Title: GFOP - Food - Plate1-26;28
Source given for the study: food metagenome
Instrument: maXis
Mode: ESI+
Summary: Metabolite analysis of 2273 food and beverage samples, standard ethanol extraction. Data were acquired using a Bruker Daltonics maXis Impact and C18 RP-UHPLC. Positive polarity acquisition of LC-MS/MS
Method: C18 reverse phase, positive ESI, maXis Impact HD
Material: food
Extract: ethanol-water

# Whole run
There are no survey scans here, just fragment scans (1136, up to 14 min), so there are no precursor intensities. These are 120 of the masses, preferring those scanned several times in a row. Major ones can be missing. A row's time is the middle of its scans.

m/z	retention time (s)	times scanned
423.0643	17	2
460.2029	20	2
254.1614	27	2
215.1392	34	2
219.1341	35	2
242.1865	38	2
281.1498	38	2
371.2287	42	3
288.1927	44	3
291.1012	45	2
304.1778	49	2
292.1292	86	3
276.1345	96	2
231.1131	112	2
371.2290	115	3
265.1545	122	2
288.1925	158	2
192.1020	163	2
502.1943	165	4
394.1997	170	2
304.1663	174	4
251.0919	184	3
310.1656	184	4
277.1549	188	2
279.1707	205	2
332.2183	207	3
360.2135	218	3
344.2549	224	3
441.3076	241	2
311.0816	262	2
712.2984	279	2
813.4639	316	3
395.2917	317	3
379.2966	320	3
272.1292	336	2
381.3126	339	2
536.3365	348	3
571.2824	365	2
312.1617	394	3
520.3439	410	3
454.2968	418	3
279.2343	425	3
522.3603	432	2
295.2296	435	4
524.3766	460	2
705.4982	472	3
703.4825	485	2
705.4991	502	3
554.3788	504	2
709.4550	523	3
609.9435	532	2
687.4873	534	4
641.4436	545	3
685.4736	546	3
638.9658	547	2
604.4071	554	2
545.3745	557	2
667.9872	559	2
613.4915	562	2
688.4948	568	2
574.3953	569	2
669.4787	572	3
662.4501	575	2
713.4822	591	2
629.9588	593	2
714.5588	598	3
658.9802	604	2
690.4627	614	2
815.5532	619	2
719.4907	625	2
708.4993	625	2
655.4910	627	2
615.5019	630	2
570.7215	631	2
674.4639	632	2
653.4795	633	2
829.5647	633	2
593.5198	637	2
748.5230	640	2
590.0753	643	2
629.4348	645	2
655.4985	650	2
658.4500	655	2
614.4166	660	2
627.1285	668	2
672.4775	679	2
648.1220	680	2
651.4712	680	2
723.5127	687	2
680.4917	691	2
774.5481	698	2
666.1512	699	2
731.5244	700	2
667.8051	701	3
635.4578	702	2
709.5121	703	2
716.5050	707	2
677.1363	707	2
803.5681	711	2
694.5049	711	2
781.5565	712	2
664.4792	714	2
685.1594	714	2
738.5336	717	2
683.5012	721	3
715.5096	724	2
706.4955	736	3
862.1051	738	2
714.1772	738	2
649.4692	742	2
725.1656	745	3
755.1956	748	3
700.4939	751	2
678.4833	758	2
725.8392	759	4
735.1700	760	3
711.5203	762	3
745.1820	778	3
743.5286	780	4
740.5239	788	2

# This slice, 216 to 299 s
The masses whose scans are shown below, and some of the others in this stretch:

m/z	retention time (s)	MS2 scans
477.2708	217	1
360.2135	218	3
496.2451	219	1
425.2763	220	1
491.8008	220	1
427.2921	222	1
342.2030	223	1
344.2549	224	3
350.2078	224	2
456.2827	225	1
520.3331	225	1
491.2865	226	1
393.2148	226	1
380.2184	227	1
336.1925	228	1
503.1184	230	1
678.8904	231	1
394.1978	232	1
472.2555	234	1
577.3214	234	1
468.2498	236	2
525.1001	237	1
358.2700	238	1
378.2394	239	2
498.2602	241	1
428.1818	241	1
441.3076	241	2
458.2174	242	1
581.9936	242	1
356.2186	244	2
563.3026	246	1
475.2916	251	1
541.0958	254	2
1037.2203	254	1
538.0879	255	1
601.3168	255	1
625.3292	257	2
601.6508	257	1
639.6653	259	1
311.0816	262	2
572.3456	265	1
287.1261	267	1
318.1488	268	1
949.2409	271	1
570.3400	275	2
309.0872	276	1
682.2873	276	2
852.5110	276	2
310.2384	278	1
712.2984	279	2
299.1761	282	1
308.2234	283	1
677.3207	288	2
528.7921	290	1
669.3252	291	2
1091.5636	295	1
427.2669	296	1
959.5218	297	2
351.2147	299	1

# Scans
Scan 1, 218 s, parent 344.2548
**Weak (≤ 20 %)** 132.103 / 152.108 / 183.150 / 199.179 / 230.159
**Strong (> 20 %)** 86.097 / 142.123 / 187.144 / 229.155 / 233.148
C17H34N3O4+; most likely C17H33N3O4 as [M+H]+. No structure assigned.

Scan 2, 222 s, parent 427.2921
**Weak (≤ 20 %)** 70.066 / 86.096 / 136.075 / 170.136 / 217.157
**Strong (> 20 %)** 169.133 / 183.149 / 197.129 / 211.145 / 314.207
C21H39N4O5+; most likely C21H38N4O5 as [M+H]+. No structure assigned. Likely class: Polypeptides.
Ranked candidates for C21H38N4O5 [M+H]+: 0.08 CCC(C)C(N)C(=O)N1CCCC1C(=O)NC(C(=O)NC(C(=O)O)C(C)C)C(C)C (in silico); 0.07 CC(C)CC(N)C(=O)N1CCCC1C(=O)NC(C(=O)NC(C(=O)O)C(C)C)C(C)C (in silico); 0.85 none of these

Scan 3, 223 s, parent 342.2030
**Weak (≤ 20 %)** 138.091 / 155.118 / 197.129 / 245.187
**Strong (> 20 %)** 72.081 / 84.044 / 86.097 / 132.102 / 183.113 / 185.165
C16H28N3O5+; most likely C16H27N3O5 as [M+H]+. No structure assigned.
Ranked candidates for C16H27N3O5 [M+H]+: 0.09 CC(C)CC(NC(=O)C(NC(=O)C1CCC(=O)N1)C(C)C)C(=O)O (in silico); 0.04 CCC(C)C(NC(=O)C(NC(=O)C1CCC(=O)N1)C(C)C)C(=O)O (in silico); 0.87 none of these

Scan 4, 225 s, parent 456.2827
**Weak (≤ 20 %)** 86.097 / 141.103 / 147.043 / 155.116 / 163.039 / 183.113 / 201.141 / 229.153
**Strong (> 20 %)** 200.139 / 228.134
C21H38N5O6+; most likely C21H37N5O6 as [M+H]+. No structure assigned.
Ranked candidates for C21H37N5O6 [M+H]+: 0.05 CC(C)CC(NC(=O)C(N)CC(N)=O)C(=O)NC(CC(C)C)C(=O)N1CCCC1C(=O)O (in silico); 0.04 CCC(C)C(NC(=O)C(N)CC(N)=O)C(=O)NC(CC(C)C)C(=O)N1CCCC1C(=O)O (in silico); 0.03 CCC(C)C(NC(=O)C(CC(C)C)NC(=O)C(N)CC(N)=O)C(=O)N1CCCC1C(=O)O (in silico); 0.88 none of these

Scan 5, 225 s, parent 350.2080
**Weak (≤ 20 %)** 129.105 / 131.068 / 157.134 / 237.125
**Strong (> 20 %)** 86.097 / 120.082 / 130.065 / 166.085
C18H28N3O4+; most likely C18H27N3O4 as [M+H]+. No structure assigned. A better scan would help confirm this.
Ranked candidates for C18H27N3O4 [M+H]+: 0.08 Phe-Ala-Ile, CCC(C)C(NC(=O)C(C)NC(=O)C(N)Cc1ccccc1)C(=O)O; 0.04 Ala-Phe-Leu, CC(C)CC(NC(=O)C(Cc1ccccc1)NC(=O)C(C)N)C(=O)O; 0.88 none of these

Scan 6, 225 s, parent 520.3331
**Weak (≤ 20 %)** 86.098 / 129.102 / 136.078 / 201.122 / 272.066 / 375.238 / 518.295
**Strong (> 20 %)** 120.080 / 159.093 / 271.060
Ion formula C22H50NO12+; adduct and structure open. A better scan would help confirm this.

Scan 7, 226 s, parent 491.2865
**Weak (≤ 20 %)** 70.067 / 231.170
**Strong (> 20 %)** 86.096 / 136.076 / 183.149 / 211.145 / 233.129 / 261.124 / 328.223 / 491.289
Best ion formula, uncertain: C25H39N4O6+.
Ranked candidates for C25H38N4O6 [M+H]+: 0.09 CC(C)CC(NC(=O)C1CCCN1C(=O)C(N)Cc1ccc(O)cc1)C(=O)NC(C(=O)O)C(C)C (in silico); 0.06 tyrosyl-l-valyl-l-prolyl-l-leucine, CC(C)CC(NC(=O)C1CCCN1C(=O)C(NC(=O)C(N)Cc1ccc(O)cc1)C(C)C)C(=O)O; 0.03 CCC(C)C(NC(=O)C1CCCN1C(=O)C(N)Cc1ccc(O)cc1)C(=O)NC(C(=O)O)C(C)C (in silico); 0.82 none of these

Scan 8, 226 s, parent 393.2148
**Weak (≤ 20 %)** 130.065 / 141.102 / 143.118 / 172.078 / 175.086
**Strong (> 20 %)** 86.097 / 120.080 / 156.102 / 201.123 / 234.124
C19H29N4O5+; most likely C19H28N4O5 as [M+H]+. No structure assigned.

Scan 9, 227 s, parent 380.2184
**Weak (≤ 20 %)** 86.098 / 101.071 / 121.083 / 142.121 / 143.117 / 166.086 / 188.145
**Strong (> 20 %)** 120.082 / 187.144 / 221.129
[M+H]+ of C19H29N3O5; a weak lead is Thr-Leu-Phe, CC(C)CC(NC(=O)C(N)C(C)O)C(=O)NC(Cc1ccccc1)C(=O)O or something close to it. Likely class: Polypeptides.
Ranked candidates for C19H29N3O5 [M+H]+: 0.16 Thr-Leu-Phe, CC(C)CC(NC(=O)C(N)C(C)O)C(=O)NC(Cc1ccccc1)C(=O)O; 0.08 Thr-Ile-Phe, CCC(C)C(NC(=O)C(N)C(C)O)C(=O)NC(Cc1ccccc1)C(=O)O; 0.76 none of these

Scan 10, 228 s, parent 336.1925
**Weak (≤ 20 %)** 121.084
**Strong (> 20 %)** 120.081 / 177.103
C17H26N3O4+; most likely C17H25N3O4 as [M+H]+. No structure assigned.
Ranked candidates for C17H25N3O4 [M+H]+: 0.20 Gly-Phe-Leu, CC(C)CC(NC(=O)C(Cc1ccccc1)NC(=O)CN)C(=O)O; 0.06 Gly-Phe-Ile, CCC(C)C(NC(=O)C(Cc1ccccc1)NC(=O)CN)C(=O)O; 0.03 Phe-Gly-Leu, CC(C)CC(NC(=O)CNC(=O)C(N)Cc1ccccc1)C(=O)O; 0.71 none of these

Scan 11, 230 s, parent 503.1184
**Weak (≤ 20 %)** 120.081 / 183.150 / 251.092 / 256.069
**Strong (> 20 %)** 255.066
[M+H]+ of C24H22O12; probably Malonyldaidzin, O=C(O)CC(=O)OCC1OC(Oc2ccc3c(=O)c(-c4ccc(O)cc4)coc3c2)C(O)C(O)C1O or a near isomer. Likely class: Isoflavonoids.
Ranked candidates for C24H22O12 [M+H]+: 0.28 Malonyldaidzin, O=C(O)CC(=O)OCC1OC(Oc2ccc3c(=O)c(-c4ccc(O)cc4)coc3c2)C(O)C(O)C1O; 0.72 none of these

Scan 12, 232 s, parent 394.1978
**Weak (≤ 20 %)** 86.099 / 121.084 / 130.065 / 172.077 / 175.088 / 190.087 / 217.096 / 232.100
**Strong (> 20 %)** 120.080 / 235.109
C19H28N3O6+; most likely C19H27N3O6 as [M+H]+. No structure assigned. Likely class: Polypeptides.

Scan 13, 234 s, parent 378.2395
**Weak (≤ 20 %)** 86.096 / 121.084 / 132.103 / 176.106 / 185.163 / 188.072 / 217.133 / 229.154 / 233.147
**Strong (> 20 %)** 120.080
[M+H]+ of C20H31N3O4; a weak lead is Ile-Phe-Val, CCC(C)C(N)C(=O)NC(Cc1ccccc1)C(=O)NC(C(=O)O)C(C)C or something close to it.

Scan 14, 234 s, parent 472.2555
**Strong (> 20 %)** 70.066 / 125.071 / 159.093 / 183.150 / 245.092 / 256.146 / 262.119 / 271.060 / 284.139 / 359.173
C24H34N5O5+; most likely C24H33N5O5 as [M+H]+. No structure assigned. Likely class: Polypeptides.
Ranked candidates for C24H33N5O5 [M+H]+: 0.05 CC(C)CC(N)C(=O)N1CCCC1C(=O)NC(Cc1c[nH]c2ccccc12)C(=O)NCC(=O)O (in silico); 0.05 CCC(C)C(N)C(=O)N1CCCC1C(=O)NC(Cc1c[nH]c2ccccc12)C(=O)NCC(=O)O (in silico); 0.90 none of these

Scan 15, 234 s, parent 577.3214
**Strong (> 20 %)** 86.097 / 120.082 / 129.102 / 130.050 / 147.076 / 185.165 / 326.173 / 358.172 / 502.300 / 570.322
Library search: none. No formula scored well. By mass alone: 147.076 C5H11N2O3+, 130.050 C5H8NO3+, 120.082 C8H10N+, 86.097 C5H12N+. Commonly read as 120.082 (phenylalanine immonium), 86.097 (leucine or isoleucine immonium), though other structures fit.

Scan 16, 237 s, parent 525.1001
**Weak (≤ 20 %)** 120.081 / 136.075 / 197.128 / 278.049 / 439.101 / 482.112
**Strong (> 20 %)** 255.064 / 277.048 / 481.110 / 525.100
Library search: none. No formula scored well. Losses from the precursor: CO2 to 481.110, C3H2O3 to 439.101. By mass alone: 120.081 C8H10N+. Commonly read as 120.081 (phenylalanine immonium), though other structures fit.

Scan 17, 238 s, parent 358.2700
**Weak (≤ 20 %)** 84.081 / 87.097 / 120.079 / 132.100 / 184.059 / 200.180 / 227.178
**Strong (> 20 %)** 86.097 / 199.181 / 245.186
C18H36N3O4+; most likely C18H35N3O4 as [M+H]+. No structure assigned.
Ranked candidates for C18H35N3O4 [M+H]+: 0.15 Leu-leu-leu, CC(C)CC(N)C(=O)NC(CC(C)C)C(=O)NC(CC(C)C)C(=O)O; 0.04 Ile-Ile-Ile, CCC(C)C(N)C(=O)NC(C(=O)NC(C(=O)O)C(C)CC)C(C)CC; 0.81 none of these

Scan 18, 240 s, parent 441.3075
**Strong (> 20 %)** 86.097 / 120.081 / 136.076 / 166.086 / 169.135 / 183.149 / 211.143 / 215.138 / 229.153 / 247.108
Best ion formula, uncertain: C22H41N4O5+.

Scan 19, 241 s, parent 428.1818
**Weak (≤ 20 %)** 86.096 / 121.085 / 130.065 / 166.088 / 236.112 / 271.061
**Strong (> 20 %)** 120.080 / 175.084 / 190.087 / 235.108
[M+H]+ of C22H25N3O6; probably Asp-Phe-Phe, NC(CC(=O)O)C(=O)NC(Cc1ccccc1)C(=O)NC(Cc1ccccc1)C(=O)O or a near isomer.

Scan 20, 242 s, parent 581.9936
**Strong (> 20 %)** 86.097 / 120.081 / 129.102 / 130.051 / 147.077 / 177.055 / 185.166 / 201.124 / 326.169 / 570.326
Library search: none. No formula scored well. By mass alone: 130.051 C5H8NO3+, 120.081 C8H10N+, 86.097 C5H12N+. Commonly read as 120.081 (phenylalanine immonium), 86.097 (leucine or isoleucine immonium), though other structures fit.

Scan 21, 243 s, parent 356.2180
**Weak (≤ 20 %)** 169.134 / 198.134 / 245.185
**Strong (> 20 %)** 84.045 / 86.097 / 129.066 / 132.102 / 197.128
Ion formula C17H30N3O5+; adduct and structure open.

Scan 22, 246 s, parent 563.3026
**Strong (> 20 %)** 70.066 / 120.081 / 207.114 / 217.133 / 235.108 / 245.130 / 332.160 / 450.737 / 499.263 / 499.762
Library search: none. No formula scored well. By mass alone: 120.081 C8H10N+, 70.066 C4H8N+. Commonly read as 120.081 (phenylalanine immonium), 70.066 (proline immonium), though other structures fit.

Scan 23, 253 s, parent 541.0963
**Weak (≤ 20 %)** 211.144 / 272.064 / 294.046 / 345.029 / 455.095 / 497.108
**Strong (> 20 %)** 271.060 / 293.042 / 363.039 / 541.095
[M+Na]+ of C24H22O13; probably Malonylgenistin, O=C(O)CC(=O)OCC1OC(Oc2cc(O)c3c(=O)c(-c4ccc(O)cc4)coc3c2)C(O)C(O)C1O or a near isomer.
Ranked candidates for C24H22O13 [M+Na]+: 0.22 Malonylgenistin, O=C(O)CC(=O)OCC1OC(Oc2cc(O)c3c(=O)c(-c4ccc(O)cc4)coc3c2)C(O)C(O)C1O; 0.16 O=C(O)CC(=O)OCC1OC(Oc2cc(O)c3c(=O)cc(-c4ccc(O)cc4)oc3c2)C(O)C(O)C1O; 0.62 none of these

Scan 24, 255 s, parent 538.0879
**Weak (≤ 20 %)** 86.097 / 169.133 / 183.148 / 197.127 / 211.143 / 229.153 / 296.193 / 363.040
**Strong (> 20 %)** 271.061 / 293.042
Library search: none. No formula scored well. By mass alone: 86.097 C5H12N+.

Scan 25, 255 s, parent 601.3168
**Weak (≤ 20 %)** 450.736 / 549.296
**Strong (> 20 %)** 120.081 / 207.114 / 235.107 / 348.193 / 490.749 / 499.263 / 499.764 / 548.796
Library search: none. No formula scored well. By mass alone: 120.081 C8H10N+. Commonly read as 120.081 (phenylalanine immonium), though other structures fit.

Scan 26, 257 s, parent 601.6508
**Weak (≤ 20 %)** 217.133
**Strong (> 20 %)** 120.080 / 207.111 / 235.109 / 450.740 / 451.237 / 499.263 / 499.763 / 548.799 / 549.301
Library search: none. No formula scored well.

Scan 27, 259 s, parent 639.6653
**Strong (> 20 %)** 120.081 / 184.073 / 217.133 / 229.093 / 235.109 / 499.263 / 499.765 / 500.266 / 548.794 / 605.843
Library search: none. No formula scored well. By mass alone: 120.081 C8H10N+. Commonly read as 120.081 (phenylalanine immonium), though other structures fit.

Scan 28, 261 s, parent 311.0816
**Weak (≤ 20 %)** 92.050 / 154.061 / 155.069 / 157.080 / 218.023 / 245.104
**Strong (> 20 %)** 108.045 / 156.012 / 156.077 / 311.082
[M+H]+ of C12H14N4O4S, probably Sulfadimethoxine, COc1cc(NS(=O)(=O)c2ccc(N)cc2)nc(OC)n1. Likely class: Benzene and substituted derivatives.
Ranked candidates for C12H14N4O4S [M+H]+: 0.79 Sulfadimethoxine, COc1cc(NS(=O)(=O)c2ccc(N)cc2)nc(OC)n1; 0.09 sulphamoprine, COc1cc(OC)nc(NS(=O)(=O)c2ccc(N)cc2)n1; 0.05 Sulfadoxine, COc1ncnc(NS(=O)(=O)c2ccc(N)cc2)c1OC; 0.07 none of these

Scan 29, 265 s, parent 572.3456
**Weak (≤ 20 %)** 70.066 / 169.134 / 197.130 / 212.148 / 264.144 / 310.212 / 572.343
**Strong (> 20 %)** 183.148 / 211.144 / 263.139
[M+H]+ of C30H45N5O6; a weak lead is CC(C)CC(NC(=O)C(Cc1ccccc1)NC(=O)C1CCCN1C(=O)C1CCCN1C(=O)C(N)C(C)C)C(=O)O or something close to it. A better scan would help confirm this.
Ranked candidates for C30H45N5O6 [M+H]+: 0.15 CC(C)CC(NC(=O)C(Cc1ccccc1)NC(=O)C1CCCN1C(=O)C1CCCN1C(=O)C(N)C(C)C)C(=O)O; 0.03 CCC(C)C(NC(=O)C(Cc1ccccc1)NC(=O)C1CCCN1C(=O)C1CCCN1C(=O)C(N)C(C)C)C(=O)O (in silico); 0.03 CC(C)CC(NC(=O)C1CCCN1C(=O)C(Cc1ccccc1)NC(=O)C1CCCN1C(=O)C(N)C(C)C)C(=O)O (in silico); 0.79 none of these

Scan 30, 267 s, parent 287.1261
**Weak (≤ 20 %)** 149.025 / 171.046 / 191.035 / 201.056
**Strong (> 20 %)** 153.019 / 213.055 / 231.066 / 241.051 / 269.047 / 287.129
Best ion formula, uncertain: C15H20NaO4+.

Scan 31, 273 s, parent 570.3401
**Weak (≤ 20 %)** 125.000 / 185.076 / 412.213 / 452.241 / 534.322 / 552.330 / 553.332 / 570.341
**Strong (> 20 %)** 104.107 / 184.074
A weak lead: LPC 18:1;O3, C26H52NO10P, [M+H]+.

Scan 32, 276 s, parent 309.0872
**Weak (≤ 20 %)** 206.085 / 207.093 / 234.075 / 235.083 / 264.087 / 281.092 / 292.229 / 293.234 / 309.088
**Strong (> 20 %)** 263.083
[M+H]+ of C17H12N2O4, probably Flazin, O=C(O)c1cc2c([nH]c3ccccc32)c(-c2ccc(CO)o2)n1.
Ranked candidates for C17H12N2O4 [M+H]+: 0.79 Flazin, O=C(O)c1cc2c([nH]c3ccccc32)c(-c2ccc(CO)o2)n1; 0.21 none of these

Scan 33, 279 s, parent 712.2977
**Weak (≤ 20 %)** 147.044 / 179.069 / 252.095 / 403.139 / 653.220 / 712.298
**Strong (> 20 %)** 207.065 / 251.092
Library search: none. Candidate ion formulas, none certain: C35H47NNaO13+, score 0.13.

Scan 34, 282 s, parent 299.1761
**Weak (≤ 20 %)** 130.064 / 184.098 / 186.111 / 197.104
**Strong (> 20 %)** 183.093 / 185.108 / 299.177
Best ion formula, uncertain: C18H23N2O2+.

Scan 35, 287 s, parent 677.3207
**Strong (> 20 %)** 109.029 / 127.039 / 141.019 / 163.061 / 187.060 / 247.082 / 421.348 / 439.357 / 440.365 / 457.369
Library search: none. Candidate ion formulas, none certain: C32H53O13S+, score 0.12.

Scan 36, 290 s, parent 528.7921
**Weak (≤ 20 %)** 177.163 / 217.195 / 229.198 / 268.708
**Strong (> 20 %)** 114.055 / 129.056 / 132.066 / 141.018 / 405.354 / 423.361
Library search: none. No formula scored well. By mass alone: 132.066 C5H10NO3+.

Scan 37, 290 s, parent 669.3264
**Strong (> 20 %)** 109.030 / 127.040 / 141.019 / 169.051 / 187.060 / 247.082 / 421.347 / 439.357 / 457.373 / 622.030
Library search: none. No formula scored well. By mass alone: 109.030 C6H5O2+.

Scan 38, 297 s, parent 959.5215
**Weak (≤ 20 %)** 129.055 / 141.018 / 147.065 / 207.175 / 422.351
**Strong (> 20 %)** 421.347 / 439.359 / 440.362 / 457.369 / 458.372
[M+H]+ of C48H78O19; a weak lead is CC1OC(OC2C(OC3C(OC4CCC5(C)C(CCC6(C)C5CC=C5C7CC(C)(CO)CC(O)C7(C)CCC56C)C4(C)CO)OC(C(=O)O)C(O)C3O)OC(CO)C(O)C2O)C(O)C(O)C1O or something close to it.
Ranked candidates for C48H78O19 [M+H]+: 0.26 CC1OC(OC2C(OC3C(OC4CCC5(C)C(CCC6(C)C5CC=C5C7CC(C)(CO)CC(O)C7(C)CCC56C)C4(C)CO)OC(C(=O)O)C(O)C3O)OC(CO)C(O)C2O)C(O)C(O)C1O; 0.11 soyasaponin A3, CC1OC(OC2C(OC3C(OC4CCC5(C)C(CCC6(C)C5CC=C5C7CC(C)(C)C(O)C(O)C7(C)CCC56C)C4(C)CO)OC(C(=O)O)C(O)C3O)OC(CO)C(O)C2O)C(O)C(O)C1O; 0.05 CC1OC(OC2C(OC3C(OC4CCC5(C)C(CCC6(C)C5CC=C5C7CC(C)(CO)C(C)C(O)C7(C)CCC56C)C4CO)OC(C(=O)O)C(O)C3O)OC(CO)C(O)C2O)C(O)C(O)C1O; 0.58 none of these

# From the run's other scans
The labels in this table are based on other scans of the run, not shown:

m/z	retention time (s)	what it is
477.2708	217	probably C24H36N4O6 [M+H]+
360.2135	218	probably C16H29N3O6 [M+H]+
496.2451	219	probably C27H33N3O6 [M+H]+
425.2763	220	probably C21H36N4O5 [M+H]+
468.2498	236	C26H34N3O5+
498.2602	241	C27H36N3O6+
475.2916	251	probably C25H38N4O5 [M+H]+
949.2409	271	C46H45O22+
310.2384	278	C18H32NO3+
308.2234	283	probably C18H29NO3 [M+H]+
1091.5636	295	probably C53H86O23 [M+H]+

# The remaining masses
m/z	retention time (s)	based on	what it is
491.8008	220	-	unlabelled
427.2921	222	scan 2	probably C21H38N4O5 [M+H]+
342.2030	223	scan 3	probably C16H27N3O5 [M+H]+
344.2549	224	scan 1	probably C17H33N3O4 [M+H]+
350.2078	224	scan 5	probably C18H27N3O4 [M+H]+
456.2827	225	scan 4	probably C21H37N5O6 [M+H]+
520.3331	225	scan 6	probably C22H50NO12+
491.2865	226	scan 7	tentatively C25H39N4O6+
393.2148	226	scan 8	probably C19H28N4O5 [M+H]+
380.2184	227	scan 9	tentatively Thr-Leu-Phe or an isomer, C19H29N3O5 [M+H]+
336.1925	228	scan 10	probably C17H25N3O4 [M+H]+
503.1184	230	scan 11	likely Malonyldaidzin or an isomer, C24H22O12 [M+H]+
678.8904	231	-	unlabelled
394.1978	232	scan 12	probably C19H27N3O6 [M+H]+
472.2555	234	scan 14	probably C24H33N5O5 [M+H]+
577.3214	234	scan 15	unlabelled
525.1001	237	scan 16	unlabelled
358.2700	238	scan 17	probably C18H35N3O4 [M+H]+
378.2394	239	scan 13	tentatively Ile-Phe-Val or an isomer, C20H31N3O4 [M+H]+
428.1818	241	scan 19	likely Asp-Phe-Phe or an isomer, C22H25N3O6 [M+H]+
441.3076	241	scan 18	tentatively C22H41N4O5+
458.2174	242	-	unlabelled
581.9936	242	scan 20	unlabelled
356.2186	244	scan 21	C17H30N3O5+
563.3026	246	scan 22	unlabelled
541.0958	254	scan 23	likely Malonylgenistin or an isomer, C24H22O13 [M+Na]+
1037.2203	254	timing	probably [2M+H]+ of the molecule that gives 541.0958 (likely Malonylgenistin or an isomer)
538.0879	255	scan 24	unlabelled
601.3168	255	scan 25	unlabelled
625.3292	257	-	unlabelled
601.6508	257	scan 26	unlabelled
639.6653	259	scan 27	unlabelled
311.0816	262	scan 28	likely Sulfadimethoxine, C12H14N4O4S [M+H]+, often an added standard
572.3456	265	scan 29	tentatively CC(C)CC(NC(=O)C(Cc1ccccc1)NC(=O)C1CCCN1C(=O)C1CCCN1C(=O)C(N)C(C)C)C(=O)O or an isomer, C30H45N5O6 [M+H]+
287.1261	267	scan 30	tentatively C15H20NaO4+
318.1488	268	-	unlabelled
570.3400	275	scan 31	tentatively LPC 18:1;O3, C26H52NO10P [M+H]+
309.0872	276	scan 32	likely Flazin, C17H12N2O4 [M+H]+
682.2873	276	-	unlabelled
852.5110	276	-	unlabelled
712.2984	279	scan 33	unlabelled
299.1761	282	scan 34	tentatively C18H23N2O2+
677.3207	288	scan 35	unlabelled
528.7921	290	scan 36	unlabelled
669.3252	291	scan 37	unlabelled
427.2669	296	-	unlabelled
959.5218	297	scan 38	tentatively CC1OC(OC2C(OC3C(OC4CCC5(C)C(CCC6(C)C5CC=C5C7CC(C)(CO)CC(O)C7(C)CCC56C)C4(C)CO)OC(C(=O)O)C(O)C3O)OC(CO)C(O)C2O)C(O)C(O)C1O or an isomer, C48H78O19 [M+H]+
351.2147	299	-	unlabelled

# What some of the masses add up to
- At 254 s, 2 masses probably come from one molecule, likely Malonylgenistin or an isomer (C24H22O13): 541.0958 [M+Na]+ and 1037.2203 [2M+H]+.